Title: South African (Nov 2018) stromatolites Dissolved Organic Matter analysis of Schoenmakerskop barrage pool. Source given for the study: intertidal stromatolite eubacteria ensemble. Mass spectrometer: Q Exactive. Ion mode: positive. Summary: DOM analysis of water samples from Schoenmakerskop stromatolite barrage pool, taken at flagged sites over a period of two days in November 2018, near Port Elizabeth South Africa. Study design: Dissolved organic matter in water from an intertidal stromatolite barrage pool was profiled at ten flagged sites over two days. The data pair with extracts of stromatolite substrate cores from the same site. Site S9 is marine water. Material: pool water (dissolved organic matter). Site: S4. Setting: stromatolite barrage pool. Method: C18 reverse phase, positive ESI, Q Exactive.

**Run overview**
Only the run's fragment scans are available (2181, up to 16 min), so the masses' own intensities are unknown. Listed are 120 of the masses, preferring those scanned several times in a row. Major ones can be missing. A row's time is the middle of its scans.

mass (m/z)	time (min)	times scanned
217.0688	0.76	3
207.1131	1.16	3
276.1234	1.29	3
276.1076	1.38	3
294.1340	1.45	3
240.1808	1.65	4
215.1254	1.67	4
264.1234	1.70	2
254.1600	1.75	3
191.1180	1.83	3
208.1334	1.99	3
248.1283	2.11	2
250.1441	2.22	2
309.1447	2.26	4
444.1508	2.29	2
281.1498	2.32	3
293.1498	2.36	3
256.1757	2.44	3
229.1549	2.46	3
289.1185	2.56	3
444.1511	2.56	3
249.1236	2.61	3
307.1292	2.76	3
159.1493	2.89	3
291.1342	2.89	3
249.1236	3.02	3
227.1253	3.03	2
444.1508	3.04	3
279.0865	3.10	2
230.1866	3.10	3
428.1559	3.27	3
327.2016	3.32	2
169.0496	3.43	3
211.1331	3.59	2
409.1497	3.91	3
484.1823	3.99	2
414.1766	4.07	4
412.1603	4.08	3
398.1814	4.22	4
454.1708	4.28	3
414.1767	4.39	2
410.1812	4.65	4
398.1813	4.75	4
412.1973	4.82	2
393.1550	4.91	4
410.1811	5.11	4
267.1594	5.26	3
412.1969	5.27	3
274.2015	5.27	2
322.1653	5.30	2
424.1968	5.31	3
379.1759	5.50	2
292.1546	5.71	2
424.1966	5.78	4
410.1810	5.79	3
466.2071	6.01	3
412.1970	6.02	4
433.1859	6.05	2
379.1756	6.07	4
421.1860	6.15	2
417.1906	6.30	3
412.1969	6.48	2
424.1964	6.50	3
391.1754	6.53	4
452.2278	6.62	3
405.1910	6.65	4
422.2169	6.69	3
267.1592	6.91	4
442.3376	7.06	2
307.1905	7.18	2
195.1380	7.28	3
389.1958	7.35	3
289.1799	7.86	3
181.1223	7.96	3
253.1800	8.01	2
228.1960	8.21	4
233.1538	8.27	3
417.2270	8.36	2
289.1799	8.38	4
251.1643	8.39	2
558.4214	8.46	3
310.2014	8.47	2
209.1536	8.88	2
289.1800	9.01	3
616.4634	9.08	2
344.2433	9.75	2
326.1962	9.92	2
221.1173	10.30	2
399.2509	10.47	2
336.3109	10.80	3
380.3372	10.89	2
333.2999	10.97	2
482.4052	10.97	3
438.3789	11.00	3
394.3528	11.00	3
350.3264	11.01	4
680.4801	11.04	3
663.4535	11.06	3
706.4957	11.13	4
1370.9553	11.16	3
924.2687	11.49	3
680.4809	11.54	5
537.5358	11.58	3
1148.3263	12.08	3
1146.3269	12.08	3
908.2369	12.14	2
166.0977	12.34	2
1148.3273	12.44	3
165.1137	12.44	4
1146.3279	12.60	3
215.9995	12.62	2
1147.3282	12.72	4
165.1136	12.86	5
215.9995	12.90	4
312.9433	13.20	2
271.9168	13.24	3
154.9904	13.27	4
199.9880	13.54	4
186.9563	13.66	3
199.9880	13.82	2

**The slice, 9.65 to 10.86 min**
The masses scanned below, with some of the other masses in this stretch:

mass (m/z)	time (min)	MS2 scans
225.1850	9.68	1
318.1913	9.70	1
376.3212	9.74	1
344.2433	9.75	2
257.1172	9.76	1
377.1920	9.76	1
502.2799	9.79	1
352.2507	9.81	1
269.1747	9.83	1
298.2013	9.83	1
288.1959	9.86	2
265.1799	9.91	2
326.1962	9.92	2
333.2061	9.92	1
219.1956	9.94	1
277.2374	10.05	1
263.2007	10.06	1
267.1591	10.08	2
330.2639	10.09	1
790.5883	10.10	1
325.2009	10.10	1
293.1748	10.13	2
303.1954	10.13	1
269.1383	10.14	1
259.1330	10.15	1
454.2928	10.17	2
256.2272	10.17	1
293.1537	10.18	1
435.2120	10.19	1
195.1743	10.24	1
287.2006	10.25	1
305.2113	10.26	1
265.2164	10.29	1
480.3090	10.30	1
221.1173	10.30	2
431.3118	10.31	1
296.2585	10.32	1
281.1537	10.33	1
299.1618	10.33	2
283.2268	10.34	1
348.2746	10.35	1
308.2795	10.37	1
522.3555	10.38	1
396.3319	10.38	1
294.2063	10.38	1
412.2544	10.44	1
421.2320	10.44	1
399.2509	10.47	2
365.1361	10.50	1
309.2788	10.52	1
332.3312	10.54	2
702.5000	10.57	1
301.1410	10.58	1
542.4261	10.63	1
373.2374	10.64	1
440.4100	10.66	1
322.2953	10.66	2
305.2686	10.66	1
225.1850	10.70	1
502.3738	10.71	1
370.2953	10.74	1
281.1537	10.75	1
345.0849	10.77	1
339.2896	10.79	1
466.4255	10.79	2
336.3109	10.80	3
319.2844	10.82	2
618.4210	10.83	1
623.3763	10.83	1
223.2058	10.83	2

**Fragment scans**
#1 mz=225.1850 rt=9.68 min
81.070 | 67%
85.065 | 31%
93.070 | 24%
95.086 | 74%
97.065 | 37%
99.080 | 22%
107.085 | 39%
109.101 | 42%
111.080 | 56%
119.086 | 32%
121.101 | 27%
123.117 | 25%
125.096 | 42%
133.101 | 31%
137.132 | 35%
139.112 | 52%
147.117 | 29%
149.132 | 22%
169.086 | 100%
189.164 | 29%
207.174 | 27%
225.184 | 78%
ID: Ion formula C14H25O2+; adduct and structure open. (p = 1.00).
Annotated peaks:
  m/z 81.070 C6H9+
  m/z 85.065 C5H9O+
  m/z 93.070 C7H9+
  m/z 95.086 C7H11+
  m/z 97.065 C6H9O+
  m/z 99.080 C6H11O+
  m/z 107.085 C8H11+
  m/z 109.101 C8H13+
  m/z 111.080 C7H11O+
  m/z 119.086 C9H11+
  m/z 123.117 C9H15+
  m/z 125.096 C8H13O+
  m/z 137.132 C10H17+
  m/z 139.112 C9H15O+
  m/z 147.117 C11H15+
  m/z 149.132 C11H17+
  m/z 189.164 C14H21+
  m/z 207.174 C14H23O+
  m/z 225.184 precursor

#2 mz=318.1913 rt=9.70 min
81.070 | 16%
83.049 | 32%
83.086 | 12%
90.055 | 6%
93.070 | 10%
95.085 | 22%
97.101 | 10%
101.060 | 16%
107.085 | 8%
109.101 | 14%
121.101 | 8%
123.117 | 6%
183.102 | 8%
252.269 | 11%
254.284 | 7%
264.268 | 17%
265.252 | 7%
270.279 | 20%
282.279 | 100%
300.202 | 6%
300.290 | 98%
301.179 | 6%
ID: Best ion formula, uncertain: C15H28NO6+.

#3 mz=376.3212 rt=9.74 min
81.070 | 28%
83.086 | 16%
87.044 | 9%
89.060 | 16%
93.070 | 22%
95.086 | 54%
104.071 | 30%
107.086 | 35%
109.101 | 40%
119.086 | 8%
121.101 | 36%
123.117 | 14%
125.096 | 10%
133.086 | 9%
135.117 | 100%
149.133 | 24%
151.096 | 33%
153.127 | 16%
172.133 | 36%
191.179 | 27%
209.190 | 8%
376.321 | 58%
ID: C24H42NO2+; most likely C24H41NO2 as [M+H]+. No structure assigned. This scan alone may not settle the call. (p = 0.88).
Annotated peaks:
  m/z 81.070 C6H9+
  m/z 83.086 C6H11+
  m/z 87.044 C4H7O2+
  m/z 93.070 C7H9+
  m/z 95.086 C7H11+
  m/z 104.071 C4H10NO2+
  m/z 107.086 C8H11+
  m/z 109.101 C8H13+
  m/z 119.086 C9H11+
  m/z 123.117 C9H15+
  m/z 125.096 C8H13O+
  m/z 135.117 C10H15+
  m/z 149.133 C11H17+
  m/z 153.127 C10H17O+
  m/z 172.133 C9H18NO2+
  m/z 191.179 C14H23+
  m/z 209.190 C14H25O+
  m/z 376.321 precursor

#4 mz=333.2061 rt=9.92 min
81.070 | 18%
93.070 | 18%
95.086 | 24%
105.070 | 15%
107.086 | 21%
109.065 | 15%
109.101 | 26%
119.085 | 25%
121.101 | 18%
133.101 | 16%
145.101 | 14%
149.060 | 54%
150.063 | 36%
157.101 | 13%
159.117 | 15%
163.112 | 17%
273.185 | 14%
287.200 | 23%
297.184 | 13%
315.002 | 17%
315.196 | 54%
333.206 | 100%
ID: C20H29O4+; most likely C20H28O4 as [M+H]+. No structure assigned. (p = 0.85).
Annotated peaks:
  m/z 81.070 C6H9+
  m/z 93.070 C7H9+
  m/z 95.086 C7H11+
  m/z 105.070 C8H9+
  m/z 107.086 C8H11+
  m/z 109.065 C7H9O+
  m/z 109.101 C8H13+
  m/z 119.085 C9H11+
  m/z 145.101 C11H13+
  m/z 149.060 C9H9O2+
  m/z 157.101 C12H13+
  m/z 159.117 C12H15+
  m/z 163.112 C11H15O+
  m/z 273.185 C18H25O2+
  m/z 287.200 C19H27O2+
  m/z 297.184 C20H25O2+
  m/z 315.196 C20H27O3+
  m/z 333.206 precursor

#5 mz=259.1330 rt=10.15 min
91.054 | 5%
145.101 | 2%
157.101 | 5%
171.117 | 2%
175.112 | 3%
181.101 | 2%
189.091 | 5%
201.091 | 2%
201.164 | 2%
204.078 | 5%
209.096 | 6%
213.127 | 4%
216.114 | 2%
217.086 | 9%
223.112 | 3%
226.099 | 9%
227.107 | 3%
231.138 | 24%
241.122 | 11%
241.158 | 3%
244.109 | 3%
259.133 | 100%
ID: Ion formula C16H19O3+; adduct and structure open. (p = 1.00).
Annotated peaks:
  m/z 91.054 C7H7+
  m/z 145.101 C11H13+
  m/z 157.101 C12H13+
  m/z 171.117 C13H15+
  m/z 175.112 C12H15O+
  m/z 181.101 C14H13+
  m/z 189.091 C12H13O2+
  m/z 201.091 C13H13O2+
  m/z 204.078 C12H12O3+•
  m/z 209.096 C15H13O+
  m/z 213.127 C15H17O+
  m/z 217.086 C13H13O3+
  m/z 223.112 C16H15O+
  m/z 226.099 C15H14O2+•
  m/z 227.107 C15H15O2+
  m/z 231.138 C15H19O2+
  m/z 241.122 C16H17O2+
  m/z 244.109 C15H16O3+•
  m/z 259.133 precursor

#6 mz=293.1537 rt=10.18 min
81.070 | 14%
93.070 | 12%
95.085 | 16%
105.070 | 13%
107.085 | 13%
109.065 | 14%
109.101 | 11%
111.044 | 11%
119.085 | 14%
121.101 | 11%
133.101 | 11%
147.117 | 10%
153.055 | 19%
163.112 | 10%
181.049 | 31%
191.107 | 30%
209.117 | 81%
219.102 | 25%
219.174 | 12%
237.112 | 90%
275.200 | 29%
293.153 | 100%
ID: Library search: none. No confident formula. By mass alone: 147.117 C11H15+, 119.085 C9H11+, 111.044 C6H7O2+, 109.101 C8H13+, 109.065 C7H9O+, 107.085 C8H11+, 105.070 C8H9+, 95.085 C7H11+, 93.070 C7H9+, 81.070 C6H9+.

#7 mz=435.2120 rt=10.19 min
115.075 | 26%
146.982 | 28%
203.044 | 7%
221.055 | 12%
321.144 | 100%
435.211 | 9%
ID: C18H37NaO8P+; most likely C18H37O8P as [M+Na]+. No structure assigned. (p = 0.98). Likely class: Organic phosphoric acids and derivatives.
Annotated peaks:
  m/z 115.075 C6H11O2+
  m/z 146.982 C2H5NaO4P+
  m/z 203.044 C6H13NaO4P+
  m/z 221.055 C6H15NaO5P+
  m/z 321.144 C12H27NaO6P+
  m/z 435.211 precursor
Ranked candidates for C18H37O8P [M+Na]+:
  bis(2-butoxyethyl) 2-(4-oxobutoxy)ethyl phosphate, CCCCOCCOP(=O)(OCCOCCCC)OCCOCCCC=O 11%
  CCCCOCCOP(=O)(OCCOCCCC)OCCOC(=O)CCC (in silico) 8%
  CCCCOCCOP(=O)(OCCOCCCC)OCCOC(=O)C(C)C (in silico) 3%
  none of these 78%

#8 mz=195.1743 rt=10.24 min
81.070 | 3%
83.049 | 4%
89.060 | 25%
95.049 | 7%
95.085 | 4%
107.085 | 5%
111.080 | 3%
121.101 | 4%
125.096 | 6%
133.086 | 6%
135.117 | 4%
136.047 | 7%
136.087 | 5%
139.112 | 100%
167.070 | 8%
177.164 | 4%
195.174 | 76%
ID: C13H23O+; most likely C13H22O as [M+H]+. No structure assigned. (p = 0.93).
Annotated peaks:
  m/z 95.049 C6H7O+
  m/z 95.085 C7H11+
  m/z 107.085 C8H11+
  m/z 125.096 C8H13O+
  m/z 139.112 C9H15O+
  m/z 195.174 precursor

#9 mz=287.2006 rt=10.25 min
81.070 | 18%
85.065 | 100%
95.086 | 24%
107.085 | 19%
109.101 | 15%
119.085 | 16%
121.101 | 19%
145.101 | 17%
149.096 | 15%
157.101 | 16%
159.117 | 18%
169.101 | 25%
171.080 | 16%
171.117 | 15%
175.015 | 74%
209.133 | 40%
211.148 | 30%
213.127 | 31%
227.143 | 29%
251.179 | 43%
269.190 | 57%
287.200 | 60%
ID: Ion formula C19H27O2+; adduct and structure open. (p = 1.00).
Annotated peaks:
  m/z 81.070 C6H9+
  m/z 85.065 C5H9O+
  m/z 95.086 C7H11+
  m/z 107.085 C8H11+
  m/z 109.101 C8H13+
  m/z 119.085 C9H11+
  m/z 145.101 C11H13+
  m/z 149.096 C10H13O+
  m/z 157.101 C12H13+
  m/z 159.117 C12H15+
  m/z 169.101 C13H13+
  m/z 171.080 C12H11O+
  m/z 171.117 C13H15+
  m/z 209.133 C16H17+
  m/z 211.148 C16H19+
  m/z 213.127 C15H17O+
  m/z 227.143 C16H19O+
  m/z 251.179 C19H23+
  m/z 269.190 C19H25O+
  m/z 287.200 precursor

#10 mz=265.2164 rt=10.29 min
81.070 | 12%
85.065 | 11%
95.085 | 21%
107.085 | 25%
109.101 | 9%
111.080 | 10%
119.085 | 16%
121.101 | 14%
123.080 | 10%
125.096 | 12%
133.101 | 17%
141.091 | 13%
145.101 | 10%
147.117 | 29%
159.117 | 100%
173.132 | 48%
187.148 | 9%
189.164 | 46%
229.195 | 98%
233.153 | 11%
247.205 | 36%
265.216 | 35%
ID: Ion formula C17H29O2+; adduct and structure open. (p = 0.99).
Annotated peaks:
  m/z 81.070 C6H9+
  m/z 85.065 C5H9O+
  m/z 95.085 C7H11+
  m/z 107.085 C8H11+
  m/z 109.101 C8H13+
  m/z 111.080 C7H11O+
  m/z 119.085 C9H11+
  m/z 123.080 C8H11O+
  m/z 125.096 C8H13O+
  m/z 141.091 C8H13O2+
  m/z 145.101 C11H13+
  m/z 147.117 C11H15+
  m/z 187.148 C14H19+
  m/z 189.164 C14H21+
  m/z 229.195 C17H25+
  m/z 247.205 C17H27O+
  m/z 265.216 precursor

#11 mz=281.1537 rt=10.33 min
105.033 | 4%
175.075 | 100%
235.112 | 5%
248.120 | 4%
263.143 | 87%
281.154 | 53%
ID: C19H21O2+; most likely C19H20O2 as [M+H]+. No structure assigned. (p = 0.84).
Annotated peaks:
  m/z 175.075 C11H11O2+
  m/z 235.112 C17H15O+
  m/z 263.143 C19H19O+
  m/z 281.154 precursor

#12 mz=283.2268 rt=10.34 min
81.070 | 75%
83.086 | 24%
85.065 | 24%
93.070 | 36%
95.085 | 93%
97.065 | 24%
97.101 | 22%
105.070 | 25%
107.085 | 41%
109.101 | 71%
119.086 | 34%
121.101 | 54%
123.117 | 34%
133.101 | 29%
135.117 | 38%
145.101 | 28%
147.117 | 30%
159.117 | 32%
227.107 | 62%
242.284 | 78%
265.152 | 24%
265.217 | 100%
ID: Ion formula C17H31O3+; adduct and structure open. (p = 0.99).
Annotated peaks:
  m/z 81.070 C6H9+
  m/z 83.086 C6H11+
  m/z 85.065 C5H9O+
  m/z 93.070 C7H9+
  m/z 95.085 C7H11+
  m/z 97.065 C6H9O+
  m/z 97.101 C7H13+
  m/z 105.070 C8H9+
  m/z 107.085 C8H11+
  m/z 109.101 C8H13+
  m/z 119.086 C9H11+
  m/z 123.117 C9H15+
  m/z 135.117 C10H15+
  m/z 145.101 C11H13+
  m/z 147.117 C11H15+

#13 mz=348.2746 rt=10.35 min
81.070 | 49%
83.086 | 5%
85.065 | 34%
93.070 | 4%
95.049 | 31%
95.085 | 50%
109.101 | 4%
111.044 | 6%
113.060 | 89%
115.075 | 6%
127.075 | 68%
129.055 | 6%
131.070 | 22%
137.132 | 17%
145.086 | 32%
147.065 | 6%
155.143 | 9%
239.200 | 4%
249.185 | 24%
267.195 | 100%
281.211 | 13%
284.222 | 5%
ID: C18H38NO5+; most likely C18H34O5 as [M+NH4]+. No structure assigned. (p = 0.94).
Annotated peaks:
  m/z 81.070 C6H9+
  m/z 83.086 C6H11+
  m/z 85.065 C5H9O+
  m/z 95.049 C6H7O+
  m/z 95.085 C7H11+
  m/z 111.044 C6H7O2+
  m/z 113.060 C6H9O2+
  m/z 115.075 C6H11O2+
  m/z 127.075 C7H11O2+
  m/z 129.055 C6H9O3+
  m/z 131.070 C6H11O3+
  m/z 137.132 C10H17+
  m/z 145.086 C7H13O3+
  m/z 147.065 C6H11O4+
  m/z 155.143 C10H19O+
  m/z 239.200 C15H27O2+
  m/z 249.185 C16H25O2+
  m/z 267.195 C16H27O3+
  m/z 281.211 C17H29O3+
  m/z 284.222 C16H30NO3+

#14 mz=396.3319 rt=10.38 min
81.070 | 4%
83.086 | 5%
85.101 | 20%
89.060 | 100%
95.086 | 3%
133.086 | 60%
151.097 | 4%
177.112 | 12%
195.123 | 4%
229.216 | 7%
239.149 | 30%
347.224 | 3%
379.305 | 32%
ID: C20H46NO6+; most likely C20H42O6 as [M+NH4]+. No structure assigned. (p = 0.95). Likely class: Organooxygen compounds.
Annotated peaks:
  m/z 83.086 C6H11+
  m/z 85.101 C6H13+
  m/z 89.060 C4H9O2+
  m/z 151.097 C6H15O4+
  m/z 177.112 C8H17O4+
  m/z 239.149 C10H23O6+
  m/z 379.305 C20H43O6+
Ranked candidates for C20H42O6 [M+NH4]+:
  2-[2-[2-[2-(2-decoxyethoxy)ethoxy]ethoxy]ethoxy]ethanol, CCCCCCCCCCOCCOCCOCCOCCOCCO 52%
  CCCCC(C)CCCCOCCOCCOCCOCCOCCO 6%
  CCCCCCC(C)CCOCCOCCOCCOCCOCCO 5%
  CC(C)CCCCCCCOCCOCCOCCOCCOCCO 4%
  CCCCCC(C)CCCOCCOCCOCCOCCOCCO 4%
  none of these 29%

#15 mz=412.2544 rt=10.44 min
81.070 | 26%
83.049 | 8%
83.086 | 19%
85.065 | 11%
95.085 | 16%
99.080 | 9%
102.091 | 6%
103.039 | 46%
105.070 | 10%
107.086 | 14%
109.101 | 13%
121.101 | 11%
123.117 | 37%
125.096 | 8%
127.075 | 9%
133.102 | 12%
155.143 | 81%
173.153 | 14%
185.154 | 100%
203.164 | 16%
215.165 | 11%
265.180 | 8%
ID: C18H38NO9+; most likely C18H34O9 as [M+NH4]+. No structure assigned. This scan alone may not settle the call. (p = 0.89).
Annotated peaks:
  m/z 81.070 C6H9+
  m/z 83.049 C5H7O+
  m/z 83.086 C6H11+
  m/z 85.065 C5H9O+
  m/z 95.085 C7H11+
  m/z 99.080 C6H11O+
  m/z 103.039 C4H7O3+
  m/z 105.070 C8H9+
  m/z 107.086 C8H11+
  m/z 109.101 C8H13+
  m/z 123.117 C9H15+
  m/z 125.096 C8H13O+
  m/z 127.075 C7H11O2+
  m/z 155.143 C10H19O+
  m/z 173.153 C10H21O2+
  m/z 185.154 C11H21O2+
  m/z 203.164 C11H23O3+
  m/z 215.165 C12H23O3+
  m/z 265.180 C16H25O3+

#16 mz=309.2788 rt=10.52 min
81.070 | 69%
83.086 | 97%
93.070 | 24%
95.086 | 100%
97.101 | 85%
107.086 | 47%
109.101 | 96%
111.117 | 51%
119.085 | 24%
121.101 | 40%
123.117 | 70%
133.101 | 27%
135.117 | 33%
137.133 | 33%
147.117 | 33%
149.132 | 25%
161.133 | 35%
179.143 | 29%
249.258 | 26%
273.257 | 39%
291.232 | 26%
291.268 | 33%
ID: Ion formula C20H37O2+; adduct and structure open. (p = 1.00).
Annotated peaks:
  m/z 81.070 C6H9+
  m/z 83.086 C6H11+
  m/z 93.070 C7H9+
  m/z 95.086 C7H11+
  m/z 97.101 C7H13+
  m/z 107.086 C8H11+
  m/z 109.101 C8H13+
  m/z 111.117 C8H15+
  m/z 119.085 C9H11+
  m/z 123.117 C9H15+
  m/z 135.117 C10H15+
  m/z 137.133 C10H17+
  m/z 147.117 C11H15+
  m/z 149.132 C11H17+
  m/z 161.133 C12H17+
  m/z 179.143 C12H19O+
  m/z 249.258 C18H33+
  m/z 273.257 C20H33+
  m/z 291.268 C20H35O+

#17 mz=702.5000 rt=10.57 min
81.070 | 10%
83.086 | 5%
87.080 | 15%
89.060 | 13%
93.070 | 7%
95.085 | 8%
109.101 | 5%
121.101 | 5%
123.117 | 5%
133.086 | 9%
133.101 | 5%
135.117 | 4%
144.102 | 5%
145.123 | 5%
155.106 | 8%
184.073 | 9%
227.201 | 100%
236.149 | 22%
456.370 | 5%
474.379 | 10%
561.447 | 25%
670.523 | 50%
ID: Ion formula C34H72NO13+; adduct and structure open. (p = 0.95).
Annotated peaks:
  m/z 81.070 C6H9+
  m/z 83.086 C6H11+
  m/z 87.080 C5H11O+
  m/z 89.060 C4H9O2+
  m/z 93.070 C7H9+
  m/z 95.085 C7H11+
  m/z 109.101 C8H13+
  m/z 123.117 C9H15+
  m/z 135.117 C10H15+
  m/z 145.123 C8H17O2+
  m/z 155.106 C9H15O2+
  m/z 227.201 C14H27O2+
  m/z 236.149 C10H22NO5+

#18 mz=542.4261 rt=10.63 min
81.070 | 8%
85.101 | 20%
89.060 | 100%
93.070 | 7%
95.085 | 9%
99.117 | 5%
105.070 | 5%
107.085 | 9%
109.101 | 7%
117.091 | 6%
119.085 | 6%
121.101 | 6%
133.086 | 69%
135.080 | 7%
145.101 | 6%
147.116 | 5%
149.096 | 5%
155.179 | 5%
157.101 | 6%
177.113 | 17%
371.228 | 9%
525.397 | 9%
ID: C27H60NO9+; most likely C27H56O9 as [M+NH4]+. No structure assigned. (p = 0.96). Likely class: Organooxygen compounds.
Annotated peaks:
  m/z 81.070 C6H9+
  m/z 85.101 C6H13+
  m/z 89.060 C4H9O2+
  m/z 93.070 C7H9+
  m/z 95.085 C7H11+
  m/z 99.117 C7H15+
  m/z 105.070 C8H9+
  m/z 107.085 C8H11+
  m/z 109.101 C8H13+
  m/z 117.091 C6H13O2+
  m/z 119.085 C9H11+
  m/z 145.101 C11H13+
  m/z 147.116 C11H15+
  m/z 149.096 C10H13O+
  m/z 155.179 C11H23+
  m/z 157.101 C12H13+
  m/z 177.113 C8H17O4+
  m/z 371.228 C16H35O9+
Ranked candidates for C27H56O9 [M+NH4]+:
  CCCCCCCCCCCOCCOCCOCCOCCOCCOCCOCCOCCO 52%
  none of these 48%

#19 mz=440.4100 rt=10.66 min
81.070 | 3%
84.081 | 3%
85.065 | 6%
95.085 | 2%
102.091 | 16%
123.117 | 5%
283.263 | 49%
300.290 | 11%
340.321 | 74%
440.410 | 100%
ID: C27H54NO3+; most likely C27H53NO3 as [M+H]+. No structure assigned. (p = 0.97).
Annotated peaks:
  m/z 81.070 C6H9+
  m/z 84.081 C5H10N+
  m/z 85.065 C5H9O+
  m/z 102.091 C5H12NO+
  m/z 123.117 C9H15+
  m/z 283.263 C18H35O2+
  m/z 300.290 C18H38NO2+
  m/z 340.321 C21H42NO2+
  m/z 440.410 precursor
Ranked candidates for C27H53NO3 [M+H]+:
  CCCCCCCCCCCCCCCC(=O)OCCN1C(C)(C)CC(O)CC1(C)C (in silico) 20%
  none of these 80%

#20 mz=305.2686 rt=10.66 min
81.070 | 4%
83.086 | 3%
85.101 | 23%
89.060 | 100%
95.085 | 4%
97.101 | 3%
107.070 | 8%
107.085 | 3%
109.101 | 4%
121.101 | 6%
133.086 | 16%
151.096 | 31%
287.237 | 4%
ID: [M+H]+ of C17H36O4; a weak lead is 2-[2-(2-undecoxyethoxy)ethoxy]ethanol, CCCCCCCCCCCOCCOCCOCCO or something close to it. (p = 0.70). Likely class: Organooxygen compounds.
Annotated peaks:
  m/z 81.070 C6H9+
  m/z 85.101 C6H13+
  m/z 95.085 C7H11+
  m/z 107.070 C4H11O3+
  m/z 151.096 C6H15O4+

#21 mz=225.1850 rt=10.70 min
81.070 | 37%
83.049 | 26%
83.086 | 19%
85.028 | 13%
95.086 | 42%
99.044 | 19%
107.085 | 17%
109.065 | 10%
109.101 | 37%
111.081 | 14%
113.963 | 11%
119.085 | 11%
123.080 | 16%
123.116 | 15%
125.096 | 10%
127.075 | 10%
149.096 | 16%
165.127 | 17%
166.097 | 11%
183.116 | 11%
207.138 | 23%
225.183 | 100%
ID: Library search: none. Candidate ion formulas, none certain: C14H25O2+, score 0.65. If C14H25O2+: fragment formulas: 165.127 C11H17O+, 127.075 C7H11O2+, 125.096 C8H13O+, 123.116 C9H15+, 123.080 C8H11O+, 119.085 C9H11+, 111.081 C7H11O+, 109.101 C8H13+, 109.065 C7H9O+, 107.085 C8H11+, 99.044 C5H7O2+, 95.086 C7H11+, 85.028 C4H5O2+, 83.086 C6H11+, 83.049 C5H7O+, 81.070 C6H9+.

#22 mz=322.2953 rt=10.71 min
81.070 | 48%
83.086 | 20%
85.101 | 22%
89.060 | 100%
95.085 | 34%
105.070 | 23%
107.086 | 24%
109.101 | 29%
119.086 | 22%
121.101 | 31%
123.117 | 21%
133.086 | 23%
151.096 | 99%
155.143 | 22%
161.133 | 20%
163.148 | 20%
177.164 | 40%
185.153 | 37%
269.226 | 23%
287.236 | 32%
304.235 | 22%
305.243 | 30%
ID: Appears at about the same time as scan 20, and the two masses fit one molecule, C17H36O4, as [M+H]+ there and [M+NH4]+ here. That would make the ion C17H40NO4+.
Annotated peaks:
  m/z 81.070 C6H9+
  m/z 83.086 C6H11+
  m/z 85.101 C6H13+
  m/z 95.085 C7H11+
  m/z 105.070 C8H9+
  m/z 107.086 C8H11+
  m/z 109.101 C8H13+
  m/z 119.086 C9H11+
  m/z 123.117 C9H15+
  m/z 151.096 C6H15O4+
  m/z 155.143 C10H19O+
  m/z 161.133 C12H17+
  m/z 163.148 C12H19+
  m/z 177.164 C13H21+
Ranked candidates for C17H36O4 [M+NH4]+:
  2-[2-(2-undecoxyethoxy)ethoxy]ethanol, CCCCCCCCCCCOCCOCCOCCO 47%
  none of these 53%

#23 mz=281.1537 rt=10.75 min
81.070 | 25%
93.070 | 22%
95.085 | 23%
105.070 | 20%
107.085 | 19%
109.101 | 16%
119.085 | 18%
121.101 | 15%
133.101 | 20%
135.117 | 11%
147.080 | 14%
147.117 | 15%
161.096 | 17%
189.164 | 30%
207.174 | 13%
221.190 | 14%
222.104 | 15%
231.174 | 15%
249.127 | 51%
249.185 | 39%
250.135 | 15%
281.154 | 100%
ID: Ion formula C19H21O2+; adduct and structure open. (p = 0.97).
Annotated peaks:
  m/z 81.070 C6H9+
  m/z 93.070 C7H9+
  m/z 95.085 C7H11+
  m/z 105.070 C8H9+
  m/z 107.085 C8H11+
  m/z 109.101 C8H13+
  m/z 119.085 C9H11+
  m/z 135.117 C10H15+
  m/z 147.080 C10H11O+
  m/z 147.117 C11H15+
  m/z 161.096 C11H13O+
  m/z 222.104 C16H14O+•
  m/z 249.127 C18H17O+
  m/z 250.135 C18H18O+•
  m/z 281.154 precursor

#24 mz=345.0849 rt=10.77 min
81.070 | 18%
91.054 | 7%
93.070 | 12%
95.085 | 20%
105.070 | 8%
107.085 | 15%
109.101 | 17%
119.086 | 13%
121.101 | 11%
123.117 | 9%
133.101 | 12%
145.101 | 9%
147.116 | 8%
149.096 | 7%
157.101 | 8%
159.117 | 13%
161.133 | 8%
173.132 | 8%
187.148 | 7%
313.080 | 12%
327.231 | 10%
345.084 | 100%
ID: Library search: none. Candidate ion formulas, none certain: C19H22BrO+, score 0.19. By mass alone: 149.096 C10H13O+, 123.117 C9H15+, 119.086 C9H11+, 109.101 C8H13+, 107.085 C8H11+, 105.070 C8H9+, 95.085 C7H11+, 93.070 C7H9+, 91.054 C7H7+, 81.070 C6H9+.

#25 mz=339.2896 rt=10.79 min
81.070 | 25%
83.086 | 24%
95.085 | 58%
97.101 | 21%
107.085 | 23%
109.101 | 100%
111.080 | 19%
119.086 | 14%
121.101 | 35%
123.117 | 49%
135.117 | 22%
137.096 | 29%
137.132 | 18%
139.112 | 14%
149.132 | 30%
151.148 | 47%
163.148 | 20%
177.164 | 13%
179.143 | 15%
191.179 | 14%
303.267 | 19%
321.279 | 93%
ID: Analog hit: FA 18:2 | [M+H]+ | delta +58.0419 | +C3H6O. 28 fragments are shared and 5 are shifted. So [M+H]+ of C21H38O3. The formula is firmer than the structure.
Annotated peaks:
  m/z 81.070 C6H9+
  m/z 83.086 C6H11+
  m/z 95.085 C7H11+
  m/z 97.101 C7H13+
  m/z 107.085 C8H11+
  m/z 109.101 C8H13+
  m/z 111.080 C7H11O+
  m/z 119.086 C9H11+
  m/z 123.117 C9H15+
  m/z 135.117 C10H15+
  m/z 137.096 C9H13O+
  m/z 137.132 C10H17+
  m/z 139.112 C9H15O+
  m/z 149.132 C11H17+
  m/z 151.148 C11H19+
  m/z 163.148 C12H19+
  m/z 179.143 C12H19O+
  m/z 303.267 C21H35O+
  m/z 321.279 C21H37O2+

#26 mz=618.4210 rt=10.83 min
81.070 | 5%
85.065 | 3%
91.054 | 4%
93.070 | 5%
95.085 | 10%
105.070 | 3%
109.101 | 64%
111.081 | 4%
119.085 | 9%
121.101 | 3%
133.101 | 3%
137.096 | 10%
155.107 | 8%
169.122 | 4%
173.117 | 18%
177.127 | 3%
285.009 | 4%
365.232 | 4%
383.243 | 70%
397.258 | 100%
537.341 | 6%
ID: C32H60NO10+; most likely C32H56O10 as [M+NH4]+. No structure assigned. (p = 0.95).
Annotated peaks:
  m/z 81.070 C6H9+
  m/z 93.070 C7H9+
  m/z 95.085 C7H11+
  m/z 109.101 C8H13+
  m/z 119.085 C9H11+
  m/z 137.096 C9H13O+
  m/z 155.107 C9H15O2+
  m/z 173.117 C9H17O3+
  m/z 383.243 C21H35O6+
  m/z 397.258 C22H37O6+
  m/z 537.341 C30H49O8+

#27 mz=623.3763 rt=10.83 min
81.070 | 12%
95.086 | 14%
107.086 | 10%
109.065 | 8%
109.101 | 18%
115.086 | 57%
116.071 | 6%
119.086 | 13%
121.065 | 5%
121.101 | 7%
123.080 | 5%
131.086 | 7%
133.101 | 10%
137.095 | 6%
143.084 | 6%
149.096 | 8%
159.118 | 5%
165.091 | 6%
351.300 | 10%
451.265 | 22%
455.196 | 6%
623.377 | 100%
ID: Appears at about the same time as scan 26, and together they fit one molecule, C32H56O10, as [M+NH4]+ there and [M+Na]+ here. So this ion is probably C32H56NaO10+.
Annotated peaks:
  m/z 81.070 C6H9+
  m/z 95.086 C7H11+
  m/z 107.086 C8H11+
  m/z 109.065 C7H9O+
  m/z 109.101 C8H13+
  m/z 119.086 C9H11+
  m/z 121.065 C8H9O+
  m/z 123.080 C8H11O+
  m/z 131.086 C10H11+
  m/z 137.095 C9H13O+
  m/z 149.096 C10H13O+
  m/z 159.118 C12H15+
  m/z 165.091 C10H13O2+
  m/z 451.265 C23H40NaO7+
  m/z 623.377 precursor

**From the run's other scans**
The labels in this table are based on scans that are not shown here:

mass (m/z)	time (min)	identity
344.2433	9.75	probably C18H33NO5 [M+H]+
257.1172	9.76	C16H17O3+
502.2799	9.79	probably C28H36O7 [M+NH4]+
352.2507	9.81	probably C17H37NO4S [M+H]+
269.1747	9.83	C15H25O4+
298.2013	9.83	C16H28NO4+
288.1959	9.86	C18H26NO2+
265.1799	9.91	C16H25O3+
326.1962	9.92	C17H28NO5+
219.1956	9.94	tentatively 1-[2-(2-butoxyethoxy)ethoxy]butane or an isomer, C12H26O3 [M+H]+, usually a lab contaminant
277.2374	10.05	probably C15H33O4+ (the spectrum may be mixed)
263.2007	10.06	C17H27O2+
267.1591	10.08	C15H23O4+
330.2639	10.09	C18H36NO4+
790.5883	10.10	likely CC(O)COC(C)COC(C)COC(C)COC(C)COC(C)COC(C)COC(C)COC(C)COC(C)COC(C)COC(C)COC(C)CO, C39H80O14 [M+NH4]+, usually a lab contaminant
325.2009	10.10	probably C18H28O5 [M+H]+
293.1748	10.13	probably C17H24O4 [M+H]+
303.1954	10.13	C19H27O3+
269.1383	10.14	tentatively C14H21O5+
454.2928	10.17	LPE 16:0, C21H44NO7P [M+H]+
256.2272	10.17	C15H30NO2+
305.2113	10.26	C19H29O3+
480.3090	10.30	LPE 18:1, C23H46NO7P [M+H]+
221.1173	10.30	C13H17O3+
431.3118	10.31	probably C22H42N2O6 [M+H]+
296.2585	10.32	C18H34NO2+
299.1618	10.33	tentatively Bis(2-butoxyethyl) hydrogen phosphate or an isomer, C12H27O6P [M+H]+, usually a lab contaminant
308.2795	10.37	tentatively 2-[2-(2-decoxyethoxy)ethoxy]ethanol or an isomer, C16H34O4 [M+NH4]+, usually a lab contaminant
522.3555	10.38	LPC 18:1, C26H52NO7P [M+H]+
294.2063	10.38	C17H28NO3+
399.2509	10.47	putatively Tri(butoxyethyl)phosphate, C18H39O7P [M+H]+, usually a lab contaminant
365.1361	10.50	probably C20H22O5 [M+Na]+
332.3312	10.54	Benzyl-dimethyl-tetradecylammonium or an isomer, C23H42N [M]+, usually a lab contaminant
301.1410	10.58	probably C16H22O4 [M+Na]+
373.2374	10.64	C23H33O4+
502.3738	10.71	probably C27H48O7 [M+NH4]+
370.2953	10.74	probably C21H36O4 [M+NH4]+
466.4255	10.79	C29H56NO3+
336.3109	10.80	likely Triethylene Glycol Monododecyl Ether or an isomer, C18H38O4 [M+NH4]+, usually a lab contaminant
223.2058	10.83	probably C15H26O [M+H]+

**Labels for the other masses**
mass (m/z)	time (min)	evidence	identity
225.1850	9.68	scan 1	C14H25O2+
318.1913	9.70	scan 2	tentatively C15H28NO6+
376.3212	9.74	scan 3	probably C24H41NO2 [M+H]+
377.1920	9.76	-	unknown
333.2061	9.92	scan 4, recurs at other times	probably C20H28O4 [M+H]+ (perhaps background, or a peak's tail)
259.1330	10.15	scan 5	C16H19O3+
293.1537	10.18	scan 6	unknown
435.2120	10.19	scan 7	probably C18H37O8P [M+Na]+
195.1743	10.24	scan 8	probably C13H22O [M+H]+
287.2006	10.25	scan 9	C19H27O2+
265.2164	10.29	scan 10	C17H29O2+
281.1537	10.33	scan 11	probably C19H20O2 [M+H]+
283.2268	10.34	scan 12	C17H31O3+
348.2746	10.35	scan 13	probably C18H34O5 [M+NH4]+
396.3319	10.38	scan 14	probably C20H42O6 [M+NH4]+
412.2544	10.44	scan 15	probably C18H34O9 [M+NH4]+
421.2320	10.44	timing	probably [M+Na]+ of the molecule that gives 399.2509 (putatively Tri(butoxyethyl)phosphate), usually a lab contaminant
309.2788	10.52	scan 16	C20H37O2+
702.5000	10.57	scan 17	C34H72NO13+
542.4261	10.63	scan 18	probably C27H56O9 [M+NH4]+, in a PEG-type series, so probably a contaminant
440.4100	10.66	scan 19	probably C27H53NO3 [M+H]+
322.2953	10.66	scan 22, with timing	probably [M+NH4]+ of the molecule that gives 305.2686 (tentatively 2-[2-(2-undecoxyethoxy)ethoxy]ethanol or an isomer), usually a lab contaminant
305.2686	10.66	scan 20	tentatively 2-[2-(2-undecoxyethoxy)ethoxy]ethanol or an isomer, C17H36O4 [M+H]+, usually a lab contaminant
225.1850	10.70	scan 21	unknown
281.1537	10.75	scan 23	C19H21O2+
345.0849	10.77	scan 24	unknown
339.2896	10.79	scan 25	probably C21H38O3 [M+H]+
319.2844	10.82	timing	probably [M+H]+ of the molecule that gives 336.3109 (likely Triethylene Glycol Monododecyl Ether or an isomer), usually a lab contaminant
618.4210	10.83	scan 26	probably C32H56O10 [M+NH4]+
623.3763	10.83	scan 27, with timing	probably [M+Na]+ of the molecule that gives 618.4210 (C32H56O10)

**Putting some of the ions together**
- At 10.47 min, 2 masses probably come from one molecule, putatively Tri(butoxyethyl)phosphate (C18H39O7P), usually a lab contaminant: 399.2509 [M+H]+ and 421.2320 [M+Na]+.
- At 10.66 min, 2 masses probably come from one molecule, tentatively 2-[2-(2-undecoxyethoxy)ethoxy]ethanol or an isomer (C17H36O4), usually a lab contaminant: 305.2686 [M+H]+ and 322.2953 [M+NH4]+.
- At 10.80 min, 2 masses probably come from one molecule, likely Triethylene Glycol Monododecyl Ether or an isomer (C18H38O4), usually a lab contaminant: 336.3109 [M+NH4]+ and 319.2844 [M+H]+.
- At 10.83 min, 2 masses probably come from one molecule, C32H56O10: 618.4210 [M+NH4]+ and 623.3763 [M+Na]+.